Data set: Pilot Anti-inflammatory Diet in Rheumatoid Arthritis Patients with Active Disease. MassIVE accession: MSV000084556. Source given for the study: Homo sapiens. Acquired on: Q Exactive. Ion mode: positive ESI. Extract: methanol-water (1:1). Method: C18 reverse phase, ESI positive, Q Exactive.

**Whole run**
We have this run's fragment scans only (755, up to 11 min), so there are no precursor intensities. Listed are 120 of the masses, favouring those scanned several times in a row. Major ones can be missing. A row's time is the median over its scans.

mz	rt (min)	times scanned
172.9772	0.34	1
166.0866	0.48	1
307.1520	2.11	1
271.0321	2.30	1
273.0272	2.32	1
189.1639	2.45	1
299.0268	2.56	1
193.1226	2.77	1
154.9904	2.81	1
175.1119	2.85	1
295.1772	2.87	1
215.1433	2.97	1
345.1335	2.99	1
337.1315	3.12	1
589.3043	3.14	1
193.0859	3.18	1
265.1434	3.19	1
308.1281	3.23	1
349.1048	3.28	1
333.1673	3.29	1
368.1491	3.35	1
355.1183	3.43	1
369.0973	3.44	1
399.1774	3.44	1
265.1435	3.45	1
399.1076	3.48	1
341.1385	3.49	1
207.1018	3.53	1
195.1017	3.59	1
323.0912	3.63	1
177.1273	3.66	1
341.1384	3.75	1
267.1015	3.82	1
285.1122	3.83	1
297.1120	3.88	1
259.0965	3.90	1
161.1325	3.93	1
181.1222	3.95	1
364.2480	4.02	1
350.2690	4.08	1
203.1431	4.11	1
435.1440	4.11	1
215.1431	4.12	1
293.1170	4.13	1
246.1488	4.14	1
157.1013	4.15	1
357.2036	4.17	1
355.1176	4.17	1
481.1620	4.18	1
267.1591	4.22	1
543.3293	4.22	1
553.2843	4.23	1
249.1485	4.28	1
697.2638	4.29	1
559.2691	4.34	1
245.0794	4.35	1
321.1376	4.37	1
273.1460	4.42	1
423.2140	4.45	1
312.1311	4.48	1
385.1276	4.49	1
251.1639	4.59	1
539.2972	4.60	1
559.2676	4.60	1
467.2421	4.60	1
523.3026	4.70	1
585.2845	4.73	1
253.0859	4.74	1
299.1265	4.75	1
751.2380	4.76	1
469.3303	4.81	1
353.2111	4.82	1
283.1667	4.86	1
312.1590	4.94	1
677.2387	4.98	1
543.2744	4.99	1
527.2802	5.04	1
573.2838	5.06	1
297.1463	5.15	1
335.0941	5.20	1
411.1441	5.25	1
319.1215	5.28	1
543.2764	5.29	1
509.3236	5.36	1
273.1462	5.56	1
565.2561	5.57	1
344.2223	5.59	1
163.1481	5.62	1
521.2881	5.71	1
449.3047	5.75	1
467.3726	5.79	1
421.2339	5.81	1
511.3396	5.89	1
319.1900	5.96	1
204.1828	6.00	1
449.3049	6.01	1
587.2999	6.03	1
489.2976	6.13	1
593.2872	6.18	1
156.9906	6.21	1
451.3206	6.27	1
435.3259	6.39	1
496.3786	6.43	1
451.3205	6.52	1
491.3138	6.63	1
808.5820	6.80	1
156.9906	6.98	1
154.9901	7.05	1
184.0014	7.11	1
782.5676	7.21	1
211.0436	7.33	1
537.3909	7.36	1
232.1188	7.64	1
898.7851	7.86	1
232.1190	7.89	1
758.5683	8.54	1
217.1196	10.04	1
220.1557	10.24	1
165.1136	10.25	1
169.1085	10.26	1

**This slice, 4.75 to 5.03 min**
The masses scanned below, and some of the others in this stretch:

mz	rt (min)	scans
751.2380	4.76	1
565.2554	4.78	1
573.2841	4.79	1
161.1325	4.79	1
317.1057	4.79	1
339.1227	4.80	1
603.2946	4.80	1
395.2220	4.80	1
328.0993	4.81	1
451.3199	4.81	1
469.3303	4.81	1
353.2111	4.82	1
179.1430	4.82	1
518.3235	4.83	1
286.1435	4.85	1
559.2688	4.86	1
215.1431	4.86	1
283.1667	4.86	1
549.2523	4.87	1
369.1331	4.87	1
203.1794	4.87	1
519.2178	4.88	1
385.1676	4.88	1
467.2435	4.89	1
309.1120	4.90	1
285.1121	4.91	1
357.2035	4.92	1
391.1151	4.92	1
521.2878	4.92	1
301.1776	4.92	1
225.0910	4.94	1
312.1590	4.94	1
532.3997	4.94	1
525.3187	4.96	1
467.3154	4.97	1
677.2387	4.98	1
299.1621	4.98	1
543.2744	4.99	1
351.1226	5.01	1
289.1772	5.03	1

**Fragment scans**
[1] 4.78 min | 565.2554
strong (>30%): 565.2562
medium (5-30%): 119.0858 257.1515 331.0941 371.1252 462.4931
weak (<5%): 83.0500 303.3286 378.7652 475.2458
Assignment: Low-mass fragments fit 119.0858 C9H11+. Candidate ion formulas, none certain: C34H38NaO6+, score 0.16.

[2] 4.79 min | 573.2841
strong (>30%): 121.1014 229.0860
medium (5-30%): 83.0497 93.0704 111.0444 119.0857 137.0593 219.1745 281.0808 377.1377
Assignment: Candidate ion formulas, none certain: C35H41O7+, score 0.68. If C35H41O7+: assigned ions: 377.1377 C23H21O5+, 281.0808 C17H13O4+, 229.0860 C14H13O3+, 219.1745 C15H23O+, 137.0593 C8H9O2+, 121.1014 C9H13+, 119.0857 C9H11+, 111.0444 C6H7O2+, 93.0704 C7H9+, 83.0497 C5H7O+.

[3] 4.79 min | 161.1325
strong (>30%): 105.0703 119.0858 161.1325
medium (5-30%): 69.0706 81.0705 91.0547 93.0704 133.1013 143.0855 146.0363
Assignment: The ion is C12H17+.
Peaks: 161.1325 precursor; 133.1013 C10H13+ (C2H4 lost); 119.0858 C9H11+ (C3H6 lost); 105.0703 C8H9+ (C4H8 lost); 93.0704 C7H9+ (C5H8 lost); 91.0547 C7H7+ (C5H10 lost); 81.0705 C6H9+ (C6H8 lost); 69.0706 C5H9+ (C7H8 lost)

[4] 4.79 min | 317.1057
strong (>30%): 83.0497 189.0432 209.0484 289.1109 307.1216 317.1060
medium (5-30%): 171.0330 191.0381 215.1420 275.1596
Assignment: Neutral losses: CO to 289.1109. Low-mass fragments fit 83.0497 C5H7O+.

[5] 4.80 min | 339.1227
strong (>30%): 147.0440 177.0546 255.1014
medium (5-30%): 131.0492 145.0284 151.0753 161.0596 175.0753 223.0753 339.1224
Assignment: C20H18O5, seen as [M+H]+. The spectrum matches Demethoxycurcumin, COc1cc(C=CC(=O)CC(=O)C=Cc2ccc(O)cc2)ccc1O (MSI level 2).
Peaks: 339.1224 precursor; 255.1014 C16H15O3+ (C4H4O2 lost); 223.0753 C15H11O2+ (C5H8O3 lost); 177.0546 C10H9O3+ feruloyl acylium; 175.0753 C11H11O2+ (C9H8O3 lost); 161.0596 C10H9O2+ (piece *CC(=O)C=Cc1ccc(O)cc1); 151.0753 C9H11O2+ (C11H8O3 lost); 147.0440 C9H7O2+ coumaroyl acylium; 145.0284 C9H5O2+ (C11H14O3 lost); 131.0492 C9H7O+

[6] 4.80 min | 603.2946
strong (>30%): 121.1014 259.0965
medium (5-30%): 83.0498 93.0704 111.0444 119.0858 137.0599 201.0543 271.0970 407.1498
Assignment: Ion C36H43O8+, likely [M+H]+ of C36H42O8; structure open. Likely class: Diarylheptanoids.
Structure candidates for C36H42O8 [M+H]+, most likely first: Bisabolocurcumin Ether, COc1cc(C=CC(=O)C=C(O)C=Cc2ccc(OC3C=C(C)C(O)CC3C(C)CC(=O)C=C(C)C)c(OC)c2)ccc1O (0.15); Terpecurcumin d, COc1cc(C=CC(=O)C=C(O)C=Cc2ccc(OC3CC(C(C)CC(=O)C=C(C)C)C=CC3(C)O)c(OC)c2)ccc1O (0.12); Terpecurcumin f, COc1cc(C=CC(=O)C=C(O)C=Cc2ccc(OC3(C)C=CC(C(C)CC(=O)C=C(C)C)CC3O)c(OC)c2)ccc1O (0.09); not listed (0.64)
Peaks: 407.1498 C24H23O6+ (C12H20O2 lost); 271.0970 C16H15O4+; 259.0965 C15H15O4+; 201.0543 C12H9O3+; 137.0599 C8H9O2+; 121.1014 C9H13+; 119.0858 C9H11+; 111.0444 C6H7O2+; 93.0704 C7H9+; 83.0498 C5H7O+

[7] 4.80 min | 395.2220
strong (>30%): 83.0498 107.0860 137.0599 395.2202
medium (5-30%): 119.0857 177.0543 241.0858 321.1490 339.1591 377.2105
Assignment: The ion is C25H31O4+.
Peaks: 395.2202 precursor; 377.2105 C25H29O3+ (H2O lost); 339.1591 C21H23O4+ (C4H8 lost); 321.1490 C21H21O3+ (C4H10O lost); 241.0858 C15H13O3+ (C10H18O lost); 177.0543 C10H9O3+; 137.0599 C8H9O2+; 119.0857 C9H11+; 107.0860 C8H11+; 83.0498 C5H7O+

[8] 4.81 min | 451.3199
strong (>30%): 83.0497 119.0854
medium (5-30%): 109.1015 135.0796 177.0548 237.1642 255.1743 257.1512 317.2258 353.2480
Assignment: Best ion formula, uncertain: C30H43O3+.
Peaks: 353.2480 C24H33O2+ (C6H10O lost); 317.2258 C24H29+ (C6H14O3 lost); 255.1743 C18H23O+ (C12H20O2 lost); 237.1642 C18H21+; 177.0548 C10H9O3+; 119.0854 C9H11+; 109.1015 C8H13+; 83.0497 C5H7O+

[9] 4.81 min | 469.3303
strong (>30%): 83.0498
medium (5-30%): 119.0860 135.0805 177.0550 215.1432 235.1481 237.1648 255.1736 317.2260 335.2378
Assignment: Best ion formula, uncertain: C30H45O4+.
Peaks: 335.2378 C24H31O+ (C6H14O3 lost); 237.1648 C18H21+; 235.1481 C18H19+; 215.1432 C15H19O+; 177.0550 C10H9O3+; 135.0805 C9H11O+; 119.0860 C9H11+; 83.0498 C5H7O+

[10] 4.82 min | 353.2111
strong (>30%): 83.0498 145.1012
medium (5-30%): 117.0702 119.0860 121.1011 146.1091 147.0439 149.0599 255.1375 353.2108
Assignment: Best ion formula, uncertain: C23H29O3+.
Peaks: 353.2108 precursor; 255.1375 C17H19O2+ (C6H10O lost); 149.0599 C9H9O2+; 147.0439 C9H7O2+; 146.1091 C11H14+•; 145.1012 C11H13+; 121.1011 C9H13+; 119.0860 C9H11+; 117.0702 C9H9+; 83.0498 C5H7O+

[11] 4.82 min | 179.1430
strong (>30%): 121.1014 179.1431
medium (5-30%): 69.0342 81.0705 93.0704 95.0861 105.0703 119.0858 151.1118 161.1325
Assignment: The ion is C12H19O+.
Peaks: 179.1431 precursor; 161.1325 C12H17+ (H2O lost); 151.1118 C10H15O+ (C2H4 lost); 121.1014 C9H13+ (C3H6O lost); 119.0858 C9H11+ (C3H8O lost); 105.0703 C8H9+ (C4H10O lost); 95.0861 C7H11+ (C5H8O lost); 93.0704 C7H9+ (C5H10O lost); 81.0705 C6H9+ (C6H10O lost); 69.0342 C4H5O+ (C8H14 lost)

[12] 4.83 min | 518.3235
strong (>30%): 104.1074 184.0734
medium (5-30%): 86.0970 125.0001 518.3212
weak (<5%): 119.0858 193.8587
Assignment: Lipid: LPC 18:3 (C26H48NO7P, [M+H]+). Double-bond position and branching are not determined.
Peaks: 518.3212 precursor; 184.0734 C5H15NO4P+; 125.0001 C2H6O4P+; 119.0858 C9H11+; 104.1074 C5H14NO+; 86.0970 C5H12N+

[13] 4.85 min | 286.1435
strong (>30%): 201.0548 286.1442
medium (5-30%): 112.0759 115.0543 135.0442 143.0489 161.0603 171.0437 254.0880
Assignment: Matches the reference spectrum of Piperine. Formula C17H19NO3, ion [M+H]+, structure C1CCCN(C(=O)C=CC=Cc2ccc3c(c2)OCO3)C1.
Peaks: 286.1442 precursor; 201.0548 C12H9O3+ (piece *C(=O)C=CC=Cc1ccc2c(c1)OCO2); 171.0437 C11H7O2+ (C6H13NO lost); 143.0489 C10H7O+ (C7H13NO2 lost); 135.0442 C8H7O2+ (C9H13NO lost); 115.0543 C9H7+ (C8H13NO3 lost); 112.0759 C6H10NO+ (piece *C(=O)N1CCCCC1)

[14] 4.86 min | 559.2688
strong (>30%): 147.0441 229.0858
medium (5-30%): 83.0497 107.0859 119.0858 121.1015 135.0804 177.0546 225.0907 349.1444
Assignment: Best ion formula, uncertain: C34H39O7+.
Peaks: 349.1444 C22H21O4+; 229.0858 C14H13O3+; 225.0907 C15H13O2+; 177.0546 C10H9O3+; 147.0441 C9H7O2+; 135.0804 C9H11O+; 121.1015 C9H13+; 119.0858 C9H11+; 107.0859 C8H11+; 83.0497 C5H7O+

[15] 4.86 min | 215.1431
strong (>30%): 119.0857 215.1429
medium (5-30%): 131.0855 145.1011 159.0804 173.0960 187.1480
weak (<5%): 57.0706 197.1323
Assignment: The ion is C15H19O+.
Peaks: 215.1429 precursor; 197.1323 C15H17+ (H2O lost); 187.1480 C14H19+ (CO lost); 173.0960 C12H13O+ (C3H6 lost); 159.0804 C11H11O+ (C4H8 lost); 145.1011 C11H13+ (C4H6O lost); 131.0855 C10H11+ (C5H8O lost); 119.0857 C9H11+ (C6H8O lost); 57.0706 C4H9+ (C11H10O lost)

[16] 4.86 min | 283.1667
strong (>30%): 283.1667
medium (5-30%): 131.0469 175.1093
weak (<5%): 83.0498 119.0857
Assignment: Best ion formula, uncertain: C17H24NaO2+.
Peaks: 283.1667 precursor; 175.1093 C10H16NaO+ (C7H8O lost); 131.0469 C7H8NaO+ (C10H16O lost); 119.0857 C9H11+ (C8H13NaO2 lost); 83.0498 C5H7O+

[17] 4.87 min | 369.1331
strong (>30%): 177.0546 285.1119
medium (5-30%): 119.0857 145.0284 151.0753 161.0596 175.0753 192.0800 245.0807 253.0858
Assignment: curcumin, C21H20O6, [M+H]+, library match (level 2). SMILES COc1cc(C=CC(=O)CC(=O)C=Cc2ccc(O)c(OC)c2)ccc1O The isomer COc1ccc(C=CC(=O)CC(=O)C=Cc2cccc(O)c2OC)cc1O fits about as well.
Peaks: 285.1119 C17H17O4+ (C4H4O2 lost); 253.0858 C16H13O3+ (C5H8O3 lost); 245.0807 C14H13O4+ (C7H8O2 lost); 177.0546 C10H9O3+ (C11H12O3 lost); 175.0753 C11H11O2+ (C10H10O4 lost); 161.0596 C10H9O2+; 151.0753 C9H11O2+; 145.0284 C9H5O2+

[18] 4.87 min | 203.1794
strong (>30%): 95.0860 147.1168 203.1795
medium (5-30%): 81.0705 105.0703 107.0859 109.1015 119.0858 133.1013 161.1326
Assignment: The ion is C15H23+.
Peaks: 203.1795 precursor; 161.1326 C12H17+ (C3H6 lost); 147.1168 C11H15+ (C4H8 lost); 133.1013 C10H13+ (C5H10 lost); 119.0858 C9H11+ (C6H12 lost); 109.1015 C8H13+ (C7H10 lost); 107.0859 C8H11+ (C7H12 lost); 105.0703 C8H9+ (C7H14 lost); 95.0860 C7H11+ (C8H12 lost); 81.0705 C6H9+ (C9H14 lost)

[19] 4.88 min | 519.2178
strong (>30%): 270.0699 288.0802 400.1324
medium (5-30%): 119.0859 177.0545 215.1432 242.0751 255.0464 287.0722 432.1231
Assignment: Candidate ion formulas, none certain: C22H35N2O12+, score 0.50. If C22H35N2O12+: assigned ions: 287.0722 C7H15N2O10+, 255.0464 C6H11N2O9+, 215.1432 C15H19O+, 177.0545 C10H9O3+, 119.0859 C9H11+.

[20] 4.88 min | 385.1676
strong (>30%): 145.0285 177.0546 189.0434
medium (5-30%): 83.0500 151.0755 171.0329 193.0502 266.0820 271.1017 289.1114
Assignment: Low-mass fragments fit 83.0500 C5H7O+.

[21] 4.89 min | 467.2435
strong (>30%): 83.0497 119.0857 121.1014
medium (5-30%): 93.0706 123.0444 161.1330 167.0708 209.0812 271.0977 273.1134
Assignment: Low-mass fragments fit 161.1330 C12H17+, 123.0444 C7H7O2+, 121.1014 C9H13+, 119.0857 C9H11+, 93.0706 C7H9+, 83.0497 C5H7O+.

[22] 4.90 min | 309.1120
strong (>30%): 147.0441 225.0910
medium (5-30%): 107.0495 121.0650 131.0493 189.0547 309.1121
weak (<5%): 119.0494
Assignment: Neutral formula C19H16O4 ([M+H]+); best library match Bisdemethoxycurcumin, SMILES C(=CC(=O)CC(=O)C=Cc1ccc(O)cc1)c1ccc(O)cc1. The isomer 5-hydroxy-1,7-bis(4-hydroxyphenyl)hepta-1,4,6-trien-3-one (O=C(C=Cc1ccc(O)cc1)C=C(O)C=Cc1ccc(O)cc1) fits about as well. (Phenylpropanoids and polyketides / Diarylheptanoids).
Peaks: 309.1121 precursor; 225.0910 C15H13O2+ (C4H4O2 lost); 189.0547 C11H9O3+ (C8H8O lost); 147.0441 C9H7O2+ (C10H10O2 lost); 131.0493 C9H7O+ (C10H10O3 lost); 121.0650 C8H9O+ (C11H8O3 lost); 119.0494 C8H7O+ (C11H10O3 lost); 107.0495 C7H7O+

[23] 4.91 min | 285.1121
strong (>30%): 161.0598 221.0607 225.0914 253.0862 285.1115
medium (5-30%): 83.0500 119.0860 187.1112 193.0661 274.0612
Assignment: [M+H-H2O]+ of C17H18O5; a weak lead is guaiacyl chalcone, COc1cc(C=CC(O)c2ccc(O)c(OC)c2)ccc1O or something close to it.
Structure candidates, most likely first: guaiacyl chalcone, COc1cc(C=CC(O)c2ccc(O)c(OC)c2)ccc1O as [M+H-H2O]+ (0.38); COc1cc(C=C=Cc2ccc(O)c(OC)c2)ccc1O as [M+H]+ (0.04); not listed (0.58)
Peaks: 285.1115 precursor; 253.0862 C16H13O3+ (CH4O lost); 225.0914 C15H13O2+ (C2H4O2 lost); 221.0607 C15H9O2+; 193.0661 C14H9O+ (C3H8O3 lost); 187.1112 C13H15O+ (C4H2O3 lost); 161.0598 C10H9O2+ (C7H8O2 lost); 119.0860 C9H11+ (C8H6O4 lost); 83.0500 C5H7O+

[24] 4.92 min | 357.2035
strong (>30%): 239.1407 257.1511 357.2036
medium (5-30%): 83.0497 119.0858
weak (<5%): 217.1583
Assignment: Ion C20H30NaO4+, likely [M+Na]+ of C20H30O4; structure open.
Structure candidates for C20H30O4 [M+Na]+, most likely first: Lapidine, CC=C(C)C(=O)OC1CC(C)=CC(=O)C2(C)CCC(O)(C(C)C)C12 (0.26); Crispanone, CC=C(C)C(=O)OC1C=C(C)CCC2(O)C(C(C)C)CC(=O)C12C (0.19); CC=C(C)C(=O)OC1CCC2=CC(=O)C(C(C)(C)O)CC2(C)C1C (0.03); not listed (0.52)
Peaks: 357.2036 precursor; 257.1511 C15H22NaO2+ (C5H8O2 lost); 239.1407 C15H20NaO+ (C5H10O3 lost); 217.1583 C15H21O+ (C5H9NaO3 lost); 119.0858 C9H11+; 83.0497 C5H7O+

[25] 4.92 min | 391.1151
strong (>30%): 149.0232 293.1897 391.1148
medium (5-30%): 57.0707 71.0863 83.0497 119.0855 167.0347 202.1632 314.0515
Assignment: Tentatively curcumin, COc1cc(C=CC(=O)CC(=O)C=Cc2ccc(O)c(OC)c2)ccc1O (C21H20O6, [M+Na]+).
Structure candidates for C21H20O6 [M+Na]+, most likely first: curcumin, COc1cc(C=CC(=O)CC(=O)C=Cc2ccc(O)c(OC)c2)ccc1O (0.67); not listed (0.33)
Peaks: 391.1148 precursor; 167.0347 C8H7O4+; 149.0232 C8H5O3+; 119.0855 C9H11+; 83.0497 C5H7O+; 71.0863 C5H11+; 57.0707 C4H9+

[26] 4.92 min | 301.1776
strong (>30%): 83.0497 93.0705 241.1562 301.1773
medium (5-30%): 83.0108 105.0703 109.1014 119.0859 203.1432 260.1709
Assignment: Best ion formula, uncertain: C17H26NaO3+.
Peaks: 301.1773 precursor; 241.1562 C15H22NaO+ (C2H4O2 lost); 203.1432 C14H19O+ (C3H7NaO2 lost); 119.0859 C9H11+ (C8H15NaO3 lost); 109.1014 C8H13+ (C9H13NaO3 lost); 105.0703 C8H9+ (C9H17NaO3 lost); 93.0705 C7H9+; 83.0497 C5H7O+; 83.0108 C2H4NaO2+

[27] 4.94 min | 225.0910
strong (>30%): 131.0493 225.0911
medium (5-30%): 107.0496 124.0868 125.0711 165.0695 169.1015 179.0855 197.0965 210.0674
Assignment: The ion is C15H13O2+.
Peaks: 225.0911 precursor; 197.0965 C14H13O+ (CO lost); 179.0855 C14H11+ (CH2O2 lost); 169.1015 C13H13+ (C2O2 lost); 165.0695 C13H9+ (C2H4O2 lost); 131.0493 C9H7O+ (C6H6O lost); 107.0496 C7H7O+ (C8H6O lost)

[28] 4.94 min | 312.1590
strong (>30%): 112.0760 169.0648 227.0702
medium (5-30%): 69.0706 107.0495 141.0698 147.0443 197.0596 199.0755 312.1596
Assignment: Tentatively Piperettine, O=C(C=CC=CC=Cc1ccc2c(c1)OCO2)N1CCCCC1 (C19H21NO3, [M+H]+). Likely class: Benzodioxoles.
Structure candidates for C19H21NO3 [M+H]+, most likely first: Piperettine, O=C(C=CC=CC=Cc1ccc2c(c1)OCO2)N1CCCCC1 (0.70); not listed (0.30)
Peaks: 312.1596 precursor; 227.0702 C14H11O3+ (C5H11N lost); 199.0755 C13H11O2+ (C6H11NO lost); 197.0596 C13H9O2+ (C6H13NO lost); 169.0648 C12H9O+ (C7H13NO2 lost); 147.0443 C9H7O2+ (C10H15NO lost); 141.0698 C11H9+ (C8H13NO3 lost); 112.0760 C6H10NO+; 107.0495 C7H7O+; 69.0706 C5H9+

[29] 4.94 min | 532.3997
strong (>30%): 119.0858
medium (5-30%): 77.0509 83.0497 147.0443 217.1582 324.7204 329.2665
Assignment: Best ion formula, uncertain: C32H54NO5+. Another ion of the same compound would help confirm this.
Peaks: 217.1582 C15H21O+; 147.0443 C9H7O2+; 119.0858 C9H11+; 83.0497 C5H7O+

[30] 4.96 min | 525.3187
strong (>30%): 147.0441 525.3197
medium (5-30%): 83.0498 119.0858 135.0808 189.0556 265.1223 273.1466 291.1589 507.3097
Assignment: Ion C30H46NaO6+, likely [M+Na]+ of C30H46O6; structure open.
Peaks: 525.3197 precursor; 507.3097 C30H44NaO5+ (H2O lost); 291.1589 C17H23O4+; 273.1466 C15H22NaO3+; 265.1223 C18H17O2+; 189.0556 C11H9O3+; 147.0441 C9H7O2+; 135.0808 C9H11O+; 119.0858 C9H11+; 83.0498 C5H7O+

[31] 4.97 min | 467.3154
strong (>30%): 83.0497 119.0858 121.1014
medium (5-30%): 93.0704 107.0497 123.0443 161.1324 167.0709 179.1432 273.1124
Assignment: Best ion formula, uncertain: C30H43O4+.
Peaks: 273.1124 C16H17O4+ (C14H26 lost); 179.1432 C12H19O+; 167.0709 C9H11O3+; 161.1324 C12H17+; 123.0443 C7H7O2+; 121.1014 C9H13+; 119.0858 C9H11+; 107.0497 C7H7O+; 93.0704 C7H9+; 83.0497 C5H7O+

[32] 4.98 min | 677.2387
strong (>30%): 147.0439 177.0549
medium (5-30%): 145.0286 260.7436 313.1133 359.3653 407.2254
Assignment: The ion is C40H37O10+.
Peaks: 313.1133 C11H21O10+; 177.0549 C10H9O3+; 147.0439 C9H7O2+; 145.0286 C9H5O2+

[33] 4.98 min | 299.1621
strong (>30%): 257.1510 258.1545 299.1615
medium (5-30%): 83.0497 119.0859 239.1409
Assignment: The ion is C17H24NaO3+. Another ion of the same compound would help confirm this. Much of the strong signal is not assigned to this ion.

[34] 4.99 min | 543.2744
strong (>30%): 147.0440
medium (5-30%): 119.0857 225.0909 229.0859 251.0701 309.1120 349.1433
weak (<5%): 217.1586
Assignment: Likely Didemethoxybisabolocurcumin Ether, CC(C)=CC(=O)CC(C)C1CC(O)C(C)=CC1Oc1ccc(C=CC(O)=CC(=O)C=Cc2ccc(O)cc2)cc1 (C34H38O6, [M+H]+). Likely class: Diarylheptanoids.
Structure candidates for C34H38O6 [M+H]+, most likely first: Didemethoxybisabolocurcumin Ether, CC(C)=CC(=O)CC(C)C1CC(O)C(C)=CC1Oc1ccc(C=CC(O)=CC(=O)C=Cc2ccc(O)cc2)cc1 (0.76); not listed (0.24)
Peaks: 349.1433 C22H21O4+ (C12H18O2 lost); 309.1120 C19H17O4+ (piece *Oc1ccc(C=CC(O)=CC(=O)C=Cc2ccc(O)cc2)cc1); 251.0701 C16H11O3+; 229.0859 C14H13O3+; 225.0909 C15H13O2+; 217.1586 C15H21O+; 147.0440 C9H7O2+ coumaroyl acylium; 119.0857 C9H11+

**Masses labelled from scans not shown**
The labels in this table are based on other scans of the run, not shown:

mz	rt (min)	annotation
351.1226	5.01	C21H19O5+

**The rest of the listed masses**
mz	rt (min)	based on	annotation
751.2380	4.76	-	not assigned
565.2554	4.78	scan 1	not assigned
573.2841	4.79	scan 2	not assigned
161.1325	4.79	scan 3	C12H17+
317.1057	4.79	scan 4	not assigned
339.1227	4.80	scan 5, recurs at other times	putatively Demethoxycurcumin, C20H18O5 [M+H]+ (perhaps background, or a peak's tail)
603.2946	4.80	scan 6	probably C36H42O8 [M+H]+
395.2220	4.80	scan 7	C25H31O4+
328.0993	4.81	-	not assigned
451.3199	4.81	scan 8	tentatively C30H43O3+
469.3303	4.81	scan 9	tentatively C30H45O4+
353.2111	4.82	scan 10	tentatively C23H29O3+
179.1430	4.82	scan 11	C12H19O+
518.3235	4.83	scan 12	LPC 18:3, C26H48NO7P [M+H]+
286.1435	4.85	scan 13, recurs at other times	putatively Piperine, C17H19NO3 [M+H]+ (perhaps background, or a peak's tail)
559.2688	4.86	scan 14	tentatively C34H39O7+
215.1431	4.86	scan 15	C15H19O+
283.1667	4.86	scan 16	tentatively C17H24NaO2+
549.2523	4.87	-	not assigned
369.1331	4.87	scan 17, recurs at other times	putatively curcumin or an isomer, C21H20O6 [M+H]+ (perhaps background, or a peak's tail)
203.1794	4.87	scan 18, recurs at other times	C15H23+ (perhaps background, or a peak's tail)
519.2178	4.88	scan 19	not assigned
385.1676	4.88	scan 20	not assigned
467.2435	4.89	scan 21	not assigned
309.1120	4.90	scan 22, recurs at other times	putatively Bisdemethoxycurcumin or an isomer, C19H16O4 [M+H]+ (perhaps background, or a peak's tail)
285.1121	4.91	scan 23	tentatively guaiacyl chalcone or an isomer, C17H18O5 [M+H-H2O]+
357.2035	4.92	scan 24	probably C20H30O4 [M+Na]+
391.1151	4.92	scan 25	tentatively curcumin, C21H20O6 [M+Na]+
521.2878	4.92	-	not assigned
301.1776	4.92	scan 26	tentatively C17H26NaO3+
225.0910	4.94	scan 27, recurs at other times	C15H13O2+ (perhaps background, or a peak's tail)
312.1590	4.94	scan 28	tentatively Piperettine, C19H21NO3 [M+H]+
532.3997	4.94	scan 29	tentatively C32H54NO5+
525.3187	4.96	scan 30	probably C30H46O6 [M+Na]+
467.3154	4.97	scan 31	tentatively C30H43O4+
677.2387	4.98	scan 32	C40H37O10+
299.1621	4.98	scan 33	probably C17H24NaO3+ (the spectrum may be mixed)
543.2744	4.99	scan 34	likely Didemethoxybisabolocurcumin Ether, C34H38O6 [M+H]+
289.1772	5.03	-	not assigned